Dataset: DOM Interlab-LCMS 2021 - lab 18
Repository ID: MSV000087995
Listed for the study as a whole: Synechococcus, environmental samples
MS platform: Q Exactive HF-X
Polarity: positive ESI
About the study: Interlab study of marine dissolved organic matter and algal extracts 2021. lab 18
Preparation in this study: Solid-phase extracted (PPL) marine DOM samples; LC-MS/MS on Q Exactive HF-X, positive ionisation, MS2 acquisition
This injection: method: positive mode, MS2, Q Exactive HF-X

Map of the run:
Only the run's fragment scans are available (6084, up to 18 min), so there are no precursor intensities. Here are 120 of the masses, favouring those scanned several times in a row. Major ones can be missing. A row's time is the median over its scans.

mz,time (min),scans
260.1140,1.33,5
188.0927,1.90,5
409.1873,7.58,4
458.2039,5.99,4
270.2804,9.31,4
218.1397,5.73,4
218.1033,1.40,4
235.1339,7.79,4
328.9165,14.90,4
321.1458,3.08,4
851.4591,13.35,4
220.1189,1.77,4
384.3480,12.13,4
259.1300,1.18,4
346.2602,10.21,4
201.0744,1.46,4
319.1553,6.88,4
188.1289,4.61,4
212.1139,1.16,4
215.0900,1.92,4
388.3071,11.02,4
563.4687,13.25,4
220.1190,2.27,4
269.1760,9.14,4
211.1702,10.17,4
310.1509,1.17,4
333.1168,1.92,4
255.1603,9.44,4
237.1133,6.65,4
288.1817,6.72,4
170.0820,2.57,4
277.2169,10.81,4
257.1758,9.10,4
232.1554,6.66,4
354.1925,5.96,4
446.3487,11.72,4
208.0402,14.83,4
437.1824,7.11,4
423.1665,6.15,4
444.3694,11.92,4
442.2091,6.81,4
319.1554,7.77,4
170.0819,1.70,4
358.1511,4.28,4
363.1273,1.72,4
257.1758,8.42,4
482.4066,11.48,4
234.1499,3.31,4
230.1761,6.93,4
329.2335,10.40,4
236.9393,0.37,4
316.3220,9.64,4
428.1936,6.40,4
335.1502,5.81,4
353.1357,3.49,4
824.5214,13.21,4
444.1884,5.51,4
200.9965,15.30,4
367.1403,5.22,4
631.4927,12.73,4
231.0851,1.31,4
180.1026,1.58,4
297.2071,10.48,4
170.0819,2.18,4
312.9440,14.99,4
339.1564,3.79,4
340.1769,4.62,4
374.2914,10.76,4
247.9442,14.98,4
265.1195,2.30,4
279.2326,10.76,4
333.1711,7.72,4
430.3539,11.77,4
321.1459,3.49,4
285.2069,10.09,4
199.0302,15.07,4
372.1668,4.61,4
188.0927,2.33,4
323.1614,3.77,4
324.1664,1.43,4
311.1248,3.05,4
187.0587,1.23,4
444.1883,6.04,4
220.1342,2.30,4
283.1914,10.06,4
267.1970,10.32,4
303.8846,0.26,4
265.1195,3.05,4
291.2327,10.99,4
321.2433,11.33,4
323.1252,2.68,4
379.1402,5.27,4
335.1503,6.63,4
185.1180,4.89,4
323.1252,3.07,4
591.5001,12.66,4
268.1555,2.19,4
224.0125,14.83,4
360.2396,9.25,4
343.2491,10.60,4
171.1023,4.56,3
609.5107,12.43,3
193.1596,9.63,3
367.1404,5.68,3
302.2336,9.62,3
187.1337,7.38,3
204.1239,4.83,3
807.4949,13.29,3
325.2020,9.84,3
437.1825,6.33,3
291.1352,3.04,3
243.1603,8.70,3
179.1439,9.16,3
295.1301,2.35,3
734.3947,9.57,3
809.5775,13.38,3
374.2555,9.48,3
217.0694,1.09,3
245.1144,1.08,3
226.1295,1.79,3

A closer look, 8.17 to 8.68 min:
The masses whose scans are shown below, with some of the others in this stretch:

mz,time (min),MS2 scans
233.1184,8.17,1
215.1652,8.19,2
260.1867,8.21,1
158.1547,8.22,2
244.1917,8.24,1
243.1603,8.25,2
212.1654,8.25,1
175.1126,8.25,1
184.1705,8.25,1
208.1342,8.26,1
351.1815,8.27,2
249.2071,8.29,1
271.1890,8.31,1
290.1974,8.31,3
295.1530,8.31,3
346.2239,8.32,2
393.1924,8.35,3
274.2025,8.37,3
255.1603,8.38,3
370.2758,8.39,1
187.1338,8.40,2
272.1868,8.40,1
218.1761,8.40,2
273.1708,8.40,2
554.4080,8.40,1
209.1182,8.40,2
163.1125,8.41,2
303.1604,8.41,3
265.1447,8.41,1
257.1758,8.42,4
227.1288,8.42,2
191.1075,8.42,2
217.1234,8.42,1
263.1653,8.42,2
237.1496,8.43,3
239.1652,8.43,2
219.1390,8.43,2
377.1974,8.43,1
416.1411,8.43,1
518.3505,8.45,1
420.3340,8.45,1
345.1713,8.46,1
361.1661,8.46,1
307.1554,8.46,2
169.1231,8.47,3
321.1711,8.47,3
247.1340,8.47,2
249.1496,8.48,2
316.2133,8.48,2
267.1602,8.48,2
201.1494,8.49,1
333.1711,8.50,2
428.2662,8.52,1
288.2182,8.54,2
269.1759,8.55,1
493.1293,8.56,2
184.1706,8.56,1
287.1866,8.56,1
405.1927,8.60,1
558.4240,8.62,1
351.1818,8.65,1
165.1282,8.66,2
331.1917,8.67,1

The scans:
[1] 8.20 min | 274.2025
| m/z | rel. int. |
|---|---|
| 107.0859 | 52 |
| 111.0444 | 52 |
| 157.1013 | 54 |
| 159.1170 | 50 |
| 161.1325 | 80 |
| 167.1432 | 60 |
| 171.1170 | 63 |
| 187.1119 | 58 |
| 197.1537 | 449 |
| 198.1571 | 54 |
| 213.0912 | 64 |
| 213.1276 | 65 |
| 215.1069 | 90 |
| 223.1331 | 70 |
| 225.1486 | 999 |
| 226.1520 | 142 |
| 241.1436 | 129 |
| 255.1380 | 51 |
C14H28NO4+; most likely C14H24O4 as [M+NH4]+. No structure assigned.
Peak assignments: 107.0859: C8H11+; 111.0444: C6H7O2+; 157.1013: C12H13+; 159.1170: C12H15+; 161.1325: C12H17+; 167.1432: C11H19O+; 171.1170: C13H15+; 197.1537: C12H21O2+ loss of C2H7NO2; 225.1486: C13H21O3+

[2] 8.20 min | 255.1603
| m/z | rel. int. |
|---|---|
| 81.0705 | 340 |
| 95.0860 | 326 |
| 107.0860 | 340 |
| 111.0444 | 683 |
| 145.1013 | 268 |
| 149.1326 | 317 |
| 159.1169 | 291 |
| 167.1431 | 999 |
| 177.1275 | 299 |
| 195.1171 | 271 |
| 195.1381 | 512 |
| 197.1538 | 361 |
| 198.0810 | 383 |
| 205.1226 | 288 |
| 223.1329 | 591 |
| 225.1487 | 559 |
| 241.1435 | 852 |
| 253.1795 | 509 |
Ion formula probably C14H23O4+.
Peak assignments: 81.0705: C6H9+; 95.0860: C7H11+; 107.0860: C8H11+; 111.0444: C6H7O2+; 145.1013: C11H13+; 149.1326: C11H17+; 159.1169: C12H15+; 167.1431: C11H19O+ loss of C3H4O3; 177.1275: C12H17O+ loss of C2H6O3; 195.1381: C12H19O2+ loss of C2H4O2; 197.1538: C12H21O2+ loss of C2H2O2; 205.1226: C13H17O2+; 223.1329: C13H19O3+ loss of CH4O; 225.1487: C13H21O3+ loss of CH2O; 241.1435: C13H21O4+ loss of CH2

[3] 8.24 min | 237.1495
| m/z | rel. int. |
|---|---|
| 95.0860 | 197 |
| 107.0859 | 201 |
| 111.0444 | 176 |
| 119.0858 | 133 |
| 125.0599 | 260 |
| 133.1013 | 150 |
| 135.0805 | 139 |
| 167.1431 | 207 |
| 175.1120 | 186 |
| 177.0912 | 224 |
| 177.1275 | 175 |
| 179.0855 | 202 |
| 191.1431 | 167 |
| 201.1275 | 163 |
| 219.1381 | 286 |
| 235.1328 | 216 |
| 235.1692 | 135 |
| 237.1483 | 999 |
Ion formula C14H21O3+; adduct and structure open.
Peak assignments: 95.0860: C7H11+; 107.0859: C8H11+; 111.0444: C6H7O2+; 119.0858: C9H11+; 125.0599: C7H9O2+; 133.1013: C10H13+; 135.0805: C9H11O+; 167.1431: C11H19O+ loss of C3H2O2; 175.1120: C12H15O+ loss of C2H6O2; 177.0912: C11H13O2+ loss of C3H8O; 177.1275: C12H17O+ loss of C2H4O2; 191.1431: C13H19O+ loss of CH2O2; 201.1275: C14H17O+ loss of 2 H2O; 219.1381: C14H19O2+ loss of H2O; 237.1483: C14H21O3+ precursor

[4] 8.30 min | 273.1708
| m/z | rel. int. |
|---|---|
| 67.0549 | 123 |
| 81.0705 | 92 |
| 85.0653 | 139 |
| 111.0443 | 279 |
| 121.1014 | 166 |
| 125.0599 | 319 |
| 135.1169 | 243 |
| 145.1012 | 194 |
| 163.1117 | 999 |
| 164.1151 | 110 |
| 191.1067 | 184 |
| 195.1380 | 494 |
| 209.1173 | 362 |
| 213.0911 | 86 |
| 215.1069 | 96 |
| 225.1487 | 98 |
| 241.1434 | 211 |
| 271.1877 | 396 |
C14H25O5+; most likely C14H24O5 as [M+H]+. No structure assigned.
Peak assignments: 67.0549: C5H7+; 81.0705: C6H9+; 85.0653: C5H9O+; 111.0443: C6H7O2+; 121.1014: C9H13+; 125.0599: C7H9O2+; 135.1169: C10H15+; 145.1012: C11H13+; 163.1117: C11H15O+; 191.1067: C12H15O2+; 195.1380: C12H19O2+ loss of C2H6O3; 209.1173: C12H17O3+; 225.1487: C13H21O3+ loss of CH4O2; 241.1434: C13H21O4+ loss of CH4O

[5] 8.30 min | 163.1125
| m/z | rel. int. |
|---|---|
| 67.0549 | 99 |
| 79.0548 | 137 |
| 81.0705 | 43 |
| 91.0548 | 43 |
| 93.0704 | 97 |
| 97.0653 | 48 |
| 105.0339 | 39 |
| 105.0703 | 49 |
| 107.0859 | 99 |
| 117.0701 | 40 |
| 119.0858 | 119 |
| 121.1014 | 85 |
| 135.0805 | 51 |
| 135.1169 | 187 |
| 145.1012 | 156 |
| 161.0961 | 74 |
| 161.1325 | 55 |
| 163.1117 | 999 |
Ion formula C11H15O+; adduct and structure open.
Peak assignments: 67.0549: C5H7+ loss of C6H8O; 79.0548: C6H7+ loss of C5H8O; 81.0705: C6H9+ loss of C5H6O; 91.0548: C7H7+ loss of C4H8O; 93.0704: C7H9+ loss of C4H6O; 97.0653: C6H9O+ loss of C5H6; 105.0339: C7H5O+ loss of C4H10; 105.0703: C8H9+ loss of C3H6O; 107.0859: C8H11+ loss of C3H4O; 117.0701: C9H9+ loss of C2H6O; 119.0858: C9H11+ loss of C2H4O; 121.1014: C9H13+ loss of C2H2O; 135.0805: C9H11O+ loss of C2H4; 135.1169: C10H15+ loss of CO; 145.1012: C11H13+ loss of H2O; 163.1117: C11H15O+ precursor

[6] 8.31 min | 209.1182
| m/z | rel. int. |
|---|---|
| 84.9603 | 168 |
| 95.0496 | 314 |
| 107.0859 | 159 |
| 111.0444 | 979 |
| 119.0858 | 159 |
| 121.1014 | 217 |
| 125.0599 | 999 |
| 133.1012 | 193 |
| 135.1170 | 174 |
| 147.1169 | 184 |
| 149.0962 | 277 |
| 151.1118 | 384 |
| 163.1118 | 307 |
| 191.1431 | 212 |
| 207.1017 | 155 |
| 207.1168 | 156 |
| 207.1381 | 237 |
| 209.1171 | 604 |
Ion formula C12H17O3+; adduct and structure open.
Peak assignments: 95.0496: C6H7O+; 107.0859: C8H11+; 111.0444: C6H7O2+ loss of C6H10O; 119.0858: C9H11+ loss of C3H6O3; 121.1014: C9H13+ loss of C3H4O3; 125.0599: C7H9O2+ loss of C5H8O; 133.1012: C10H13+ loss of C2H4O3; 135.1170: C10H15+ loss of C2H2O3; 147.1169: C11H15+ loss of CH2O3; 149.0962: C10H13O+ loss of C2H4O2; 151.1118: C10H15O+ loss of C2H2O2; 163.1118: C11H15O+ loss of CH2O2; 209.1171: C12H17O3+ precursor

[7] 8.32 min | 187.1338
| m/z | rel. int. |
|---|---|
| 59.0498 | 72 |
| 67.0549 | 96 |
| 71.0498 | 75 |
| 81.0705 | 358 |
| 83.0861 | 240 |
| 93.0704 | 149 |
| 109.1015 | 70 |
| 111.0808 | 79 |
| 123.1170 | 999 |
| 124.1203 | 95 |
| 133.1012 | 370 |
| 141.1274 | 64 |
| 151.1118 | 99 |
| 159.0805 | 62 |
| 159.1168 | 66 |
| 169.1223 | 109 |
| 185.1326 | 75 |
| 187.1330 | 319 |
Ion formula C10H19O3+; adduct and structure open.
Peak assignments: 59.0498: C3H7O+; 67.0549: C5H7+; 71.0498: C4H7O+; 81.0705: C6H9+; 83.0861: C6H11+; 93.0704: C7H9+; 109.1015: C8H13+ loss of C2H6O3; 111.0808: C7H11O+ loss of C3H8O2; 123.1170: C9H15+ loss of CH2O2 + H2O; 133.1012: C10H13+ loss of 3 H2O; 141.1274: C9H17O+ loss of CH2O2; 151.1118: C10H15O+ loss of 2 H2O; 169.1223: C10H17O2+ loss of H2O; 187.1330: C10H19O3+ precursor

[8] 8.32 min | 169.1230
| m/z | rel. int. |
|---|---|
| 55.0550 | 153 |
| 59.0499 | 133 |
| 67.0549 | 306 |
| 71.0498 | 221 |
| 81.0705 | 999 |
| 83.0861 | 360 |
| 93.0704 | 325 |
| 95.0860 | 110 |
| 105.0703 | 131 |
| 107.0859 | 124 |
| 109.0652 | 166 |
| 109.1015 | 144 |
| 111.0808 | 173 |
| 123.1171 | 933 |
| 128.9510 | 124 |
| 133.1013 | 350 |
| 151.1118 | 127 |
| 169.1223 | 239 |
Ion formula C10H17O2+; adduct and structure open.
Peak assignments: 55.0550: C4H7+; 59.0499: C3H7O+; 67.0549: C5H7+; 71.0498: C4H7O+ loss of C6H10O; 81.0705: C6H9+ loss of C4H8O2; 83.0861: C6H11+ loss of C4H6O2; 93.0704: C7H9+ loss of C3H8O2; 95.0860: C7H11+ loss of C3H6O2; 105.0703: C8H9+; 107.0859: C8H11+ loss of C2H6O2; 109.0652: C7H9O+ loss of C3H8O; 109.1015: C8H13+ loss of C2H4O2; 111.0808: C7H11O+ loss of C3H6O; 123.1171: C9H15+ loss of CH2O2; 133.1013: C10H13+ loss of 2 H2O; 151.1118: C10H15O+ loss of H2O; 169.1223: C10H17O2+ precursor

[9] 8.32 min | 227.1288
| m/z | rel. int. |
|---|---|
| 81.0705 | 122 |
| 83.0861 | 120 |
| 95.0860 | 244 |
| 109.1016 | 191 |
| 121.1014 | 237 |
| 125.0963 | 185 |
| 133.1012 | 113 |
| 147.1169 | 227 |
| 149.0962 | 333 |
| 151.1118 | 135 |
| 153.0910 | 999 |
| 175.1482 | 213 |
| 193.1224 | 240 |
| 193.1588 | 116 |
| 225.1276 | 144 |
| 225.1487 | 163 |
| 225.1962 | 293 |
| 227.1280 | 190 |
C12H19O4+; most likely C12H18O4 as [M+H]+. No structure assigned.
Peak assignments: 81.0705: C6H9+; 83.0861: C6H11+; 95.0860: C7H11+; 109.1016: C8H13+; 121.1014: C9H13+; 125.0963: C8H13O+; 133.1012: C10H13+ loss of C2H6O4; 147.1169: C11H15+ loss of CH4O4; 149.0962: C10H13O+ loss of C2H6O3; 151.1118: C10H15O+ loss of C2H4O3; 153.0910: C9H13O2+ loss of C3H6O2; 227.1280: C12H19O4+ precursor

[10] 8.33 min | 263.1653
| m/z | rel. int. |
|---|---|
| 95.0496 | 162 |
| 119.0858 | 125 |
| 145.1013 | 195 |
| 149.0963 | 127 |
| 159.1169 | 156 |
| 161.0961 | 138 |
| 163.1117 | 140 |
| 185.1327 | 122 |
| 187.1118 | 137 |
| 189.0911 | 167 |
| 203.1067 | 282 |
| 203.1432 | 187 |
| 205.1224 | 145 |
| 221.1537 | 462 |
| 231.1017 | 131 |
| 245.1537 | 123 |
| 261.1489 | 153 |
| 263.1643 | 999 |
Ion formula C16H23O3+; adduct and structure open.
Peak assignments: 95.0496: C6H7O+; 119.0858: C9H11+; 145.1013: C11H13+; 149.0963: C10H13O+; 159.1169: C12H15+; 161.0961: C11H13O+; 163.1117: C11H15O+; 185.1327: C14H17+ loss of C2H6O3; 187.1118: C13H15O+ loss of C3H8O2; 189.0911: C12H13O2+ loss of C4H10O; 203.1067: C13H15O2+ loss of C3H8O; 203.1432: C14H19O+ loss of C2H4O2; 205.1224: C13H17O2+ loss of C3H6O; 221.1537: C14H21O2+ loss of C2H2O; 245.1537: C16H21O2+ loss of H2O; 263.1643: C16H23O3+ precursor

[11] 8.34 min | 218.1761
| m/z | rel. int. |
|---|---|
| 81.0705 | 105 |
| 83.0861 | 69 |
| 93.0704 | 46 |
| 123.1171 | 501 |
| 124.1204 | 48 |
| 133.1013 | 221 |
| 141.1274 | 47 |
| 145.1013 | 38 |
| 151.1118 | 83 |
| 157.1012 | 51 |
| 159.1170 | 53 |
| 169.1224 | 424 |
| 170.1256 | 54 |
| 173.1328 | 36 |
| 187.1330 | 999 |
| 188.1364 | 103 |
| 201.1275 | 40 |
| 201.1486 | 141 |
C11H24NO3+; most likely C11H20O3 as [M+NH4]+. No structure assigned.
Peak assignments: 81.0705: C6H9+; 83.0861: C6H11+; 93.0704: C7H9+; 123.1171: C9H15+; 133.1013: C10H13+; 141.1274: C9H17O+ loss of C2H7NO2; 151.1118: C10H15O+; 169.1224: C10H17O2+; 187.1330: C10H19O3+ loss of CH5N; 201.1486: C11H21O3+ loss of NH3

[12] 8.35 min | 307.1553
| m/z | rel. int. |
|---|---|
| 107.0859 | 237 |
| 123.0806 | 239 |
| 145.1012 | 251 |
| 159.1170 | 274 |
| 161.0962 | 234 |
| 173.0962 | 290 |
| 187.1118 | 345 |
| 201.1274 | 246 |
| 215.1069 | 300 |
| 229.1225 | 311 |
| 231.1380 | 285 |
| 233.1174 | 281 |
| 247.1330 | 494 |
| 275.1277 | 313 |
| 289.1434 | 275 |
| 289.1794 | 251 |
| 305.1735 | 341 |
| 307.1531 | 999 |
C17H23O5+; most likely C17H22O5 as [M+H]+. No structure assigned.
Peak assignments: 107.0859: C8H11+; 123.0806: C8H11O+; 145.1012: C11H13+; 159.1170: C12H15+; 161.0962: C11H13O+; 173.0962: C12H13O+; 187.1118: C13H15O+; 201.1274: C14H17O+; 215.1069: C14H15O2+ loss of C3H8O3; 229.1225: C15H17O2+ loss of C2H6O3; 231.1380: C15H19O2+ loss of C2H4O3; 233.1174: C14H17O3+ loss of C3H6O2; 247.1330: C15H19O3+ loss of C2H4O2; 275.1277: C16H19O4+ loss of CH4O; 289.1434: C17H21O4+ loss of H2O; 307.1531: C17H23O5+ precursor

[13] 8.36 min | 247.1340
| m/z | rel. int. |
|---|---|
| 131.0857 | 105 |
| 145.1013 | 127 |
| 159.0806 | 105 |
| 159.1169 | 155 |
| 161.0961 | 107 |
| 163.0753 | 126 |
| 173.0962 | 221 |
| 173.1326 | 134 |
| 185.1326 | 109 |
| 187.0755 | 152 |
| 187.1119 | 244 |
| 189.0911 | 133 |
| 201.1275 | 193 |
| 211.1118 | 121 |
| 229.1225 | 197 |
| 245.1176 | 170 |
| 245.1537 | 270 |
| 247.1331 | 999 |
Ion formula C15H19O3+; adduct and structure open.
Peak assignments: 131.0857: C10H11+; 145.1013: C11H13+; 159.0806: C11H11O+ loss of C4H8O2; 159.1169: C12H15+ loss of C3H4O3; 161.0961: C11H13O+ loss of C4H6O2; 163.0753: C10H11O2+ loss of C5H8O; 173.0962: C12H13O+ loss of C3H6O2; 173.1326: C13H17+ loss of C2H2O3; 185.1326: C14H17+ loss of CH2O3; 187.0755: C12H11O2+ loss of C3H8O; 187.1119: C13H15O+ loss of C2H4O2; 189.0911: C12H13O2+ loss of C3H6O; 201.1275: C14H17O+ loss of CH2O2; 211.1118: C15H15O+ loss of 2 H2O; 229.1225: C15H17O2+ loss of H2O; 247.1331: C15H19O3+ precursor

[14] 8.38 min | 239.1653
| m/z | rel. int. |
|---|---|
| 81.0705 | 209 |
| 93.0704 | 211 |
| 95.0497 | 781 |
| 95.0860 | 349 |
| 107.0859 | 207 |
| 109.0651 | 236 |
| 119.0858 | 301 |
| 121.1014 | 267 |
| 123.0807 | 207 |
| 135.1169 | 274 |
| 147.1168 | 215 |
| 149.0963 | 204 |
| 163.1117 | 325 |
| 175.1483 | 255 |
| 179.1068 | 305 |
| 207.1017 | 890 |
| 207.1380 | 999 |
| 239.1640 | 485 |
C14H23O3+; most likely C14H22O3 as [M+H]+. No structure assigned.
Peak assignments: 81.0705: C6H9+; 93.0704: C7H9+; 95.0497: C6H7O+; 95.0860: C7H11+; 107.0859: C8H11+; 109.0651: C7H9O+; 119.0858: C9H11+; 121.1014: C9H13+; 123.0807: C8H11O+; 135.1169: C10H15+; 147.1168: C11H15+ loss of C3H8O3; 149.0963: C10H13O+ loss of C4H10O2; 163.1117: C11H15O+ loss of C3H8O2; 175.1483: C13H19+ loss of CH2O2 + H2O; 179.1068: C11H15O2+ loss of C3H8O; 207.1380: C13H19O2+ loss of CH4O; 239.1640: C14H23O3+ precursor

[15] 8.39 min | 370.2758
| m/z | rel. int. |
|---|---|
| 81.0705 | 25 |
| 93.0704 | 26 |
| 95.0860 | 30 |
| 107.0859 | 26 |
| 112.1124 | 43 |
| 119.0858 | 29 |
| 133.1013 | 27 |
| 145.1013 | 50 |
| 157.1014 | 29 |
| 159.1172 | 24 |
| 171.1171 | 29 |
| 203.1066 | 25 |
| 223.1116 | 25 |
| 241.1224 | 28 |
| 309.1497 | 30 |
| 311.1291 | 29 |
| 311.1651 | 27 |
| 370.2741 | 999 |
Ion formula probably C24H36NO2+.
Peak assignments: 81.0705: C6H9+; 93.0704: C7H9+; 95.0860: C7H11+; 107.0859: C8H11+; 112.1124: C7H14N+; 119.0858: C9H11+; 133.1013: C10H13+; 145.1013: C11H13+; 157.1014: C12H13+; 159.1172: C12H15+; 171.1171: C13H15+; 203.1066: C13H15O2+; 241.1224: C16H17O2+; 370.2741: C24H36NO2+ precursor

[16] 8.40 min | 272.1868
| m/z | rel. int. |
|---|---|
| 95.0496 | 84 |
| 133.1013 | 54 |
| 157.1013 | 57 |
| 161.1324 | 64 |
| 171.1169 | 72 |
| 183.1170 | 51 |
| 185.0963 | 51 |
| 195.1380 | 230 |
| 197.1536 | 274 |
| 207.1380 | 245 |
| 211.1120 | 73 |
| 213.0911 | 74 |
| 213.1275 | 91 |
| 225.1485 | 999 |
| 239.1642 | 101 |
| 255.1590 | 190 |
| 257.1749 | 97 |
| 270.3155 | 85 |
Ion formula C14H26NO4+; adduct and structure open.
Peak assignments: 95.0496: C6H7O+; 133.1013: C10H13+; 157.1013: C12H13+; 161.1324: C12H17+; 171.1169: C13H15+; 183.1170: C14H15+; 195.1380: C12H19O2+ loss of C2H7NO2; 197.1536: C12H21O2+ loss of C2H5NO2; 207.1380: C13H19O2+; 225.1485: C13H21O3+ loss of CH5NO; 255.1590: C14H23O4+ loss of NH3

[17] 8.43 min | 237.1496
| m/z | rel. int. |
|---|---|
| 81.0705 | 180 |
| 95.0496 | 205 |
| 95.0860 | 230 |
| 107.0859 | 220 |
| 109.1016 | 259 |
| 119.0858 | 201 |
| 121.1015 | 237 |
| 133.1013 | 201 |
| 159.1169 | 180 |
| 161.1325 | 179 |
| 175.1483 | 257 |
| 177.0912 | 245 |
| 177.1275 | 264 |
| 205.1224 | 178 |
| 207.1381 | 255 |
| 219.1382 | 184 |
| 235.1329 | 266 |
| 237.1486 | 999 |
Ion formula C14H21O3+; adduct and structure open.
Peak assignments: 81.0705: C6H9+; 95.0496: C6H7O+; 95.0860: C7H11+; 107.0859: C8H11+; 109.1016: C8H13+; 119.0858: C9H11+; 121.1015: C9H13+; 133.1013: C10H13+; 159.1169: C12H15+ loss of C2H6O3; 161.1325: C12H17+ loss of C2H4O3; 175.1483: C13H19+ loss of CH2O3; 177.0912: C11H13O2+ loss of C3H8O; 177.1275: C12H17O+ loss of C2H4O2; 205.1224: C13H17O2+ loss of CH4O; 207.1381: C13H19O2+ loss of CH2O; 219.1382: C14H19O2+ loss of H2O; 237.1486: C14H21O3+ precursor

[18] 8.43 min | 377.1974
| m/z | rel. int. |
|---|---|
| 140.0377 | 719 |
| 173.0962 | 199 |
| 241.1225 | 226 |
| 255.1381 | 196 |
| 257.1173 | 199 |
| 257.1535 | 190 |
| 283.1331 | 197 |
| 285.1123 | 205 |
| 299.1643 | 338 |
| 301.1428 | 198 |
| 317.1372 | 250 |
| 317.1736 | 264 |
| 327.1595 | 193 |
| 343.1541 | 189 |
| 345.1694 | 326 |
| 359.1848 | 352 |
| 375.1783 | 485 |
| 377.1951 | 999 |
C21H29O6+; most likely C21H28O6 as [M+H]+. No structure assigned.
Peak assignments: 173.0962: C12H13O+; 241.1225: C16H17O2+; 255.1381: C17H19O2+; 257.1173: C16H17O3+; 257.1535: C17H21O2+; 283.1331: C18H19O3+; 299.1643: C19H23O3+ loss of C2H6O3; 327.1595: C20H23O4+; 343.1541: C20H23O5+; 345.1694: C20H25O5+ loss of CH4O; 359.1848: C21H27O5+ loss of H2O; 377.1951: C21H29O6+ precursor

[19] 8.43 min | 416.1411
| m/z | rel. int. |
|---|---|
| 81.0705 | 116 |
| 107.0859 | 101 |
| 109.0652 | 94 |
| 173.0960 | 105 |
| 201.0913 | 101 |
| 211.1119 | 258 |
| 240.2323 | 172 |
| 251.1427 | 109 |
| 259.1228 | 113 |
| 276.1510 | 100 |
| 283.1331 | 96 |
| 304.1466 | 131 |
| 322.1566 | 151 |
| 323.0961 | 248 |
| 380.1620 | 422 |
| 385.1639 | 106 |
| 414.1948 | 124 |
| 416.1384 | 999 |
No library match. Formula: undetermined. Fragments with one fitting formula: 109.0652 C7H9O+, 107.0859 C8H11+, 81.0705 C6H9+.

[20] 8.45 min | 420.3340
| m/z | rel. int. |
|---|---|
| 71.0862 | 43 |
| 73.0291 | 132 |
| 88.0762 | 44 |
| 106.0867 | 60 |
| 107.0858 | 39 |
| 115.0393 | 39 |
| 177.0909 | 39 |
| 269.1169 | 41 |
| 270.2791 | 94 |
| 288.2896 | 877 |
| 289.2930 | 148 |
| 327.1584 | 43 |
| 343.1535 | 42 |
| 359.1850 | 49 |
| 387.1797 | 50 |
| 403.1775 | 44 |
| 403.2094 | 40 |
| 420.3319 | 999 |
Ion formula probably C22H46NO6+. The call may need more than this one scan.
Peak assignments: 71.0862: C5H11+; 73.0291: C3H5O2+; 107.0858: C8H11+; 115.0393: C5H7O3+; 177.0909: C11H13O2+; 270.2791: C17H36NO+; 288.2896: C17H38NO2+; 420.3319: C22H46NO6+ precursor

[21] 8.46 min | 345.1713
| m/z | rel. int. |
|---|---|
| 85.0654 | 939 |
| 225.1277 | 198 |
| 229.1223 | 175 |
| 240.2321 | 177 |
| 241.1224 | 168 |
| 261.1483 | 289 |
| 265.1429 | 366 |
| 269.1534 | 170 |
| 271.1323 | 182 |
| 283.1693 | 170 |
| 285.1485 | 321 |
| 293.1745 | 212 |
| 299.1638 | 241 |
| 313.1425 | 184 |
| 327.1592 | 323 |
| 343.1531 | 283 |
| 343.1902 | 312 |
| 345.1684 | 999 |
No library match. Formula: undetermined. Neutral losses: H2O to 327.1592, C2H4O2 to 285.1485. Fragments with one fitting formula: 85.0654 C5H9O+.

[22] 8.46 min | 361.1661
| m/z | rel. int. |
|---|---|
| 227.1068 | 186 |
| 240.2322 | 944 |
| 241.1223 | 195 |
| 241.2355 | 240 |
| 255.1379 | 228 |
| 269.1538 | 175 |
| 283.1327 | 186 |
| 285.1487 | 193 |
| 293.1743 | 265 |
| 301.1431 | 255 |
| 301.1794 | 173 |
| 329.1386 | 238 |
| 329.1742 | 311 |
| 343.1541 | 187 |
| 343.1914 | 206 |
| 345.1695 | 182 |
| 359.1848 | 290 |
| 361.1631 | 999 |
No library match. Formula: undetermined. Neutral losses: H2O to 343.1541, CH4O to 329.1386.

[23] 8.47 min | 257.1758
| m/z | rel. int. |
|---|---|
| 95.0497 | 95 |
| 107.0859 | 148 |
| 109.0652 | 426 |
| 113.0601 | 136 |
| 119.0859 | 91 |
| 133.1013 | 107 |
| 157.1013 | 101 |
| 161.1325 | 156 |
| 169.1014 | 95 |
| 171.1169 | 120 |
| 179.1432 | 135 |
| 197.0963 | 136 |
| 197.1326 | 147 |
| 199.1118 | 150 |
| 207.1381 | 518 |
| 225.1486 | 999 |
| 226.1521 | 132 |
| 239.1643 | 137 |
This mass peaks at the same time as that of scan 1, and together they fit one molecule, C14H24O4, as [M+NH4]+ there and [M+H]+ here. The ion is then C14H25O4+.
Peak assignments: 95.0497: C6H7O+; 107.0859: C8H11+; 109.0652: C7H9O+; 113.0601: C6H9O2+; 119.0859: C9H11+; 133.1013: C10H13+; 157.1013: C12H13+; 161.1325: C12H17+; 169.1014: C13H13+; 171.1169: C13H15+; 179.1432: C12H19O+ loss of C2H6O3; 207.1381: C13H19O2+; 225.1486: C13H21O3+ loss of CH4O; 239.1643: C14H23O3+ loss of H2O

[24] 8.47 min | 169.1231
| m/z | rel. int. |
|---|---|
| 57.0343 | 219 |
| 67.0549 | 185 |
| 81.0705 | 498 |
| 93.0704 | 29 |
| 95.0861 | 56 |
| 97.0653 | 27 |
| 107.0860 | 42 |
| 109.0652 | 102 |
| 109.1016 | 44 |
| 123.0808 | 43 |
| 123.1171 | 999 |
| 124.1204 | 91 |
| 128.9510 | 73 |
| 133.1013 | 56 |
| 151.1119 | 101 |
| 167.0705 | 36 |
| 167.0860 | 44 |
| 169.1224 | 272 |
C10H17O2+; most likely C10H16O2 as [M+H]+. No structure assigned.
Peak assignments: 57.0343: C3H5O+; 67.0549: C5H7+; 81.0705: C6H9+ loss of C4H8O2; 95.0861: C7H11+ loss of C3H6O2; 107.0860: C8H11+ loss of C2H6O2; 109.0652: C7H9O+ loss of C3H8O; 109.1016: C8H13+ loss of C2H4O2; 123.0808: C8H11O+ loss of C2H6O; 123.1171: C9H15+ loss of CH2O2; 133.1013: C10H13+ loss of 2 H2O; 151.1119: C10H15O+ loss of H2O; 169.1224: C10H17O2+ precursor
Ranked candidates for C10H16O2 [M+H]+: Chrysanthemic acid, CC(C)=CC1C(C(=O)O)C1(C)C, p=0.05; CC1COC(=O)C2C(C)CCC12, p=0.05; none of these, p=0.90

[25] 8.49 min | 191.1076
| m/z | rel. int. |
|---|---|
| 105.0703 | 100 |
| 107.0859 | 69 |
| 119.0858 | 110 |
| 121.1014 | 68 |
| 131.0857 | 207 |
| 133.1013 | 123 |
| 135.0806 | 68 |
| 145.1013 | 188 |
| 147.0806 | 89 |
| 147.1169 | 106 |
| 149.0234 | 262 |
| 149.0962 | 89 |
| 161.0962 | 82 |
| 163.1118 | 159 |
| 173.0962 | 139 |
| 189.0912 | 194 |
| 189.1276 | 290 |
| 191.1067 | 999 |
Ion formula C12H15O2+; adduct and structure open.
Peak assignments: 105.0703: C8H9+ loss of C4H6O2; 107.0859: C8H11+ loss of C4H4O2; 119.0858: C9H11+ loss of C3H4O2; 121.1014: C9H13+ loss of C3H2O2; 131.0857: C10H11+ loss of C2H4O2; 133.1013: C10H13+ loss of C2H2O2; 135.0806: C9H11O+ loss of C3H4O; 145.1013: C11H13+ loss of CH2O2; 147.0806: C10H11O+ loss of C2H4O; 147.1169: C11H15+ loss of CO2; 149.0962: C10H13O+ loss of C2H2O; 161.0962: C11H13O+ loss of CH2O; 163.1118: C11H15O+ loss of CO; 173.0962: C12H13O+ loss of H2O; 191.1067: C12H15O2+ precursor

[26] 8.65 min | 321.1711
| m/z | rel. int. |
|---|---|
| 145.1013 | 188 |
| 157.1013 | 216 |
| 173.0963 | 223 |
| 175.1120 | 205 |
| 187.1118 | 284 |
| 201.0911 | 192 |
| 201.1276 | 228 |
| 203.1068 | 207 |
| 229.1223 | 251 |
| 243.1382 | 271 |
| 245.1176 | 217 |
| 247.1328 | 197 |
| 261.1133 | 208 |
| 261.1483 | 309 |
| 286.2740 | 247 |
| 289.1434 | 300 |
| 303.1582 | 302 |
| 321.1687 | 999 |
C18H25O5+; most likely C18H24O5 as [M+H]+. No structure assigned.
Peak assignments: 145.1013: C11H13+; 157.1013: C12H13+; 173.0963: C12H13O+; 175.1120: C12H15O+; 187.1118: C13H15O+; 201.0911: C13H13O2+; 201.1276: C14H17O+; 203.1068: C13H15O2+; 229.1223: C15H17O2+ loss of C3H8O3; 243.1382: C16H19O2+ loss of C2H6O3; 245.1176: C15H17O3+ loss of C3H8O2; 247.1328: C15H19O3+ loss of C3H6O2; 261.1133: C15H17O4+ loss of C3H8O; 261.1483: C16H21O3+ loss of C2H4O2; 289.1434: C17H21O4+ loss of CH4O; 321.1687: C18H25O5+ precursor

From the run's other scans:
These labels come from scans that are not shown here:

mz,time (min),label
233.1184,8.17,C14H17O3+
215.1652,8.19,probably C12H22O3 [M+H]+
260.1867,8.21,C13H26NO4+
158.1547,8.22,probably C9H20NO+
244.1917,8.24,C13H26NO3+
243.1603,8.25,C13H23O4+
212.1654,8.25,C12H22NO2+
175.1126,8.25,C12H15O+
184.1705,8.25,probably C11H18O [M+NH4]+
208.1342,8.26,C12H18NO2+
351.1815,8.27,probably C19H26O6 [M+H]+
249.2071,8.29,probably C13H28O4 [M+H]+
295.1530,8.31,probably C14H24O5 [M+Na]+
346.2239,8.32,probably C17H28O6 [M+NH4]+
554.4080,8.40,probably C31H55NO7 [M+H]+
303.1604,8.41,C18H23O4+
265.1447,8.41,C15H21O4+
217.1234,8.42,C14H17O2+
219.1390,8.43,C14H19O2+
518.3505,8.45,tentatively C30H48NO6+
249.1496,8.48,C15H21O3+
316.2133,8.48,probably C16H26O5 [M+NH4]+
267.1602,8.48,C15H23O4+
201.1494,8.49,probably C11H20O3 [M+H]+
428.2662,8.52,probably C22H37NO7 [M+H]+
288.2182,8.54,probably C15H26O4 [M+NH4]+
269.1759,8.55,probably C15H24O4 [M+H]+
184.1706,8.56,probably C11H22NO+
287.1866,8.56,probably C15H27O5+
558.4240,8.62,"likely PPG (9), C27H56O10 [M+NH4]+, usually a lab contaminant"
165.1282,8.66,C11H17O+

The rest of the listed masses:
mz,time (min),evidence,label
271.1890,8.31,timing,probably [M+Na]+ of the molecule that gives 249.2071 (C13H28O4)
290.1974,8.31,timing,probably [M+NH4]+ of the molecule that gives 295.1530 (C14H24O5)
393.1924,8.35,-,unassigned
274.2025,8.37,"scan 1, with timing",probably [M+NH4]+ of the molecule that gives 257.1758 (C14H24O4)
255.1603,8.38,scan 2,tentatively C14H23O4+
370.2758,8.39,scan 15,tentatively C24H36NO2+
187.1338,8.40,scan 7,C10H19O3+
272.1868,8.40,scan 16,C14H26NO4+
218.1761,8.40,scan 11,probably C11H20O3 [M+NH4]+
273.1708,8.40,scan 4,probably C14H24O5 [M+H]+
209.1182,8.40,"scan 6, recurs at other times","C12H17O3+ (perhaps background, or a peak's tail)"
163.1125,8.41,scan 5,C11H15O+
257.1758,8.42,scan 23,probably C14H24O4 [M+H]+
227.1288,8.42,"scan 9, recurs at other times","probably C12H18O4 [M+H]+ (perhaps background, or a peak's tail)"
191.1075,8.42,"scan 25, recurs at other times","C12H15O2+ (perhaps background, or a peak's tail)"
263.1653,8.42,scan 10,C16H23O3+
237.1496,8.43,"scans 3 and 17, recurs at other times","C14H21O3+ (perhaps background, or a peak's tail)"
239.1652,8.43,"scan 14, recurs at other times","probably C14H22O3 [M+H]+ (perhaps background, or a peak's tail)"
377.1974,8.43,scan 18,probably C21H28O6 [M+H]+
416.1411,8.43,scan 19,unassigned
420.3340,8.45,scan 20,tentatively C22H46NO6+
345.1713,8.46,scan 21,unassigned
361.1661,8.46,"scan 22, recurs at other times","unassigned (perhaps background, or a peak's tail)"
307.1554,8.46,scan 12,probably C17H22O5 [M+H]+
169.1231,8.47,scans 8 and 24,probably C10H16O2 [M+H]+
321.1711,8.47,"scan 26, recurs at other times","probably C18H24O5 [M+H]+ (perhaps background, or a peak's tail)"
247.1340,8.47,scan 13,C15H19O3+
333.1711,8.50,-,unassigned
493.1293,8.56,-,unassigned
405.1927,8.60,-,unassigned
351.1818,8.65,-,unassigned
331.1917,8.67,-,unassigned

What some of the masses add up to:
- At 8.29 min, 2 masses probably come from one molecule, C13H28O4: 249.2071 [M+H]+ and 271.1890 [M+Na]+.
- At 8.31 min, 2 masses probably come from one molecule, C14H24O5: 295.1530 [M+Na]+ and 290.1974 [M+NH4]+.
- At 8.42 min, 2 masses probably come from one molecule, C14H24O4: 257.1758 [M+H]+ and 274.2025 [M+NH4]+.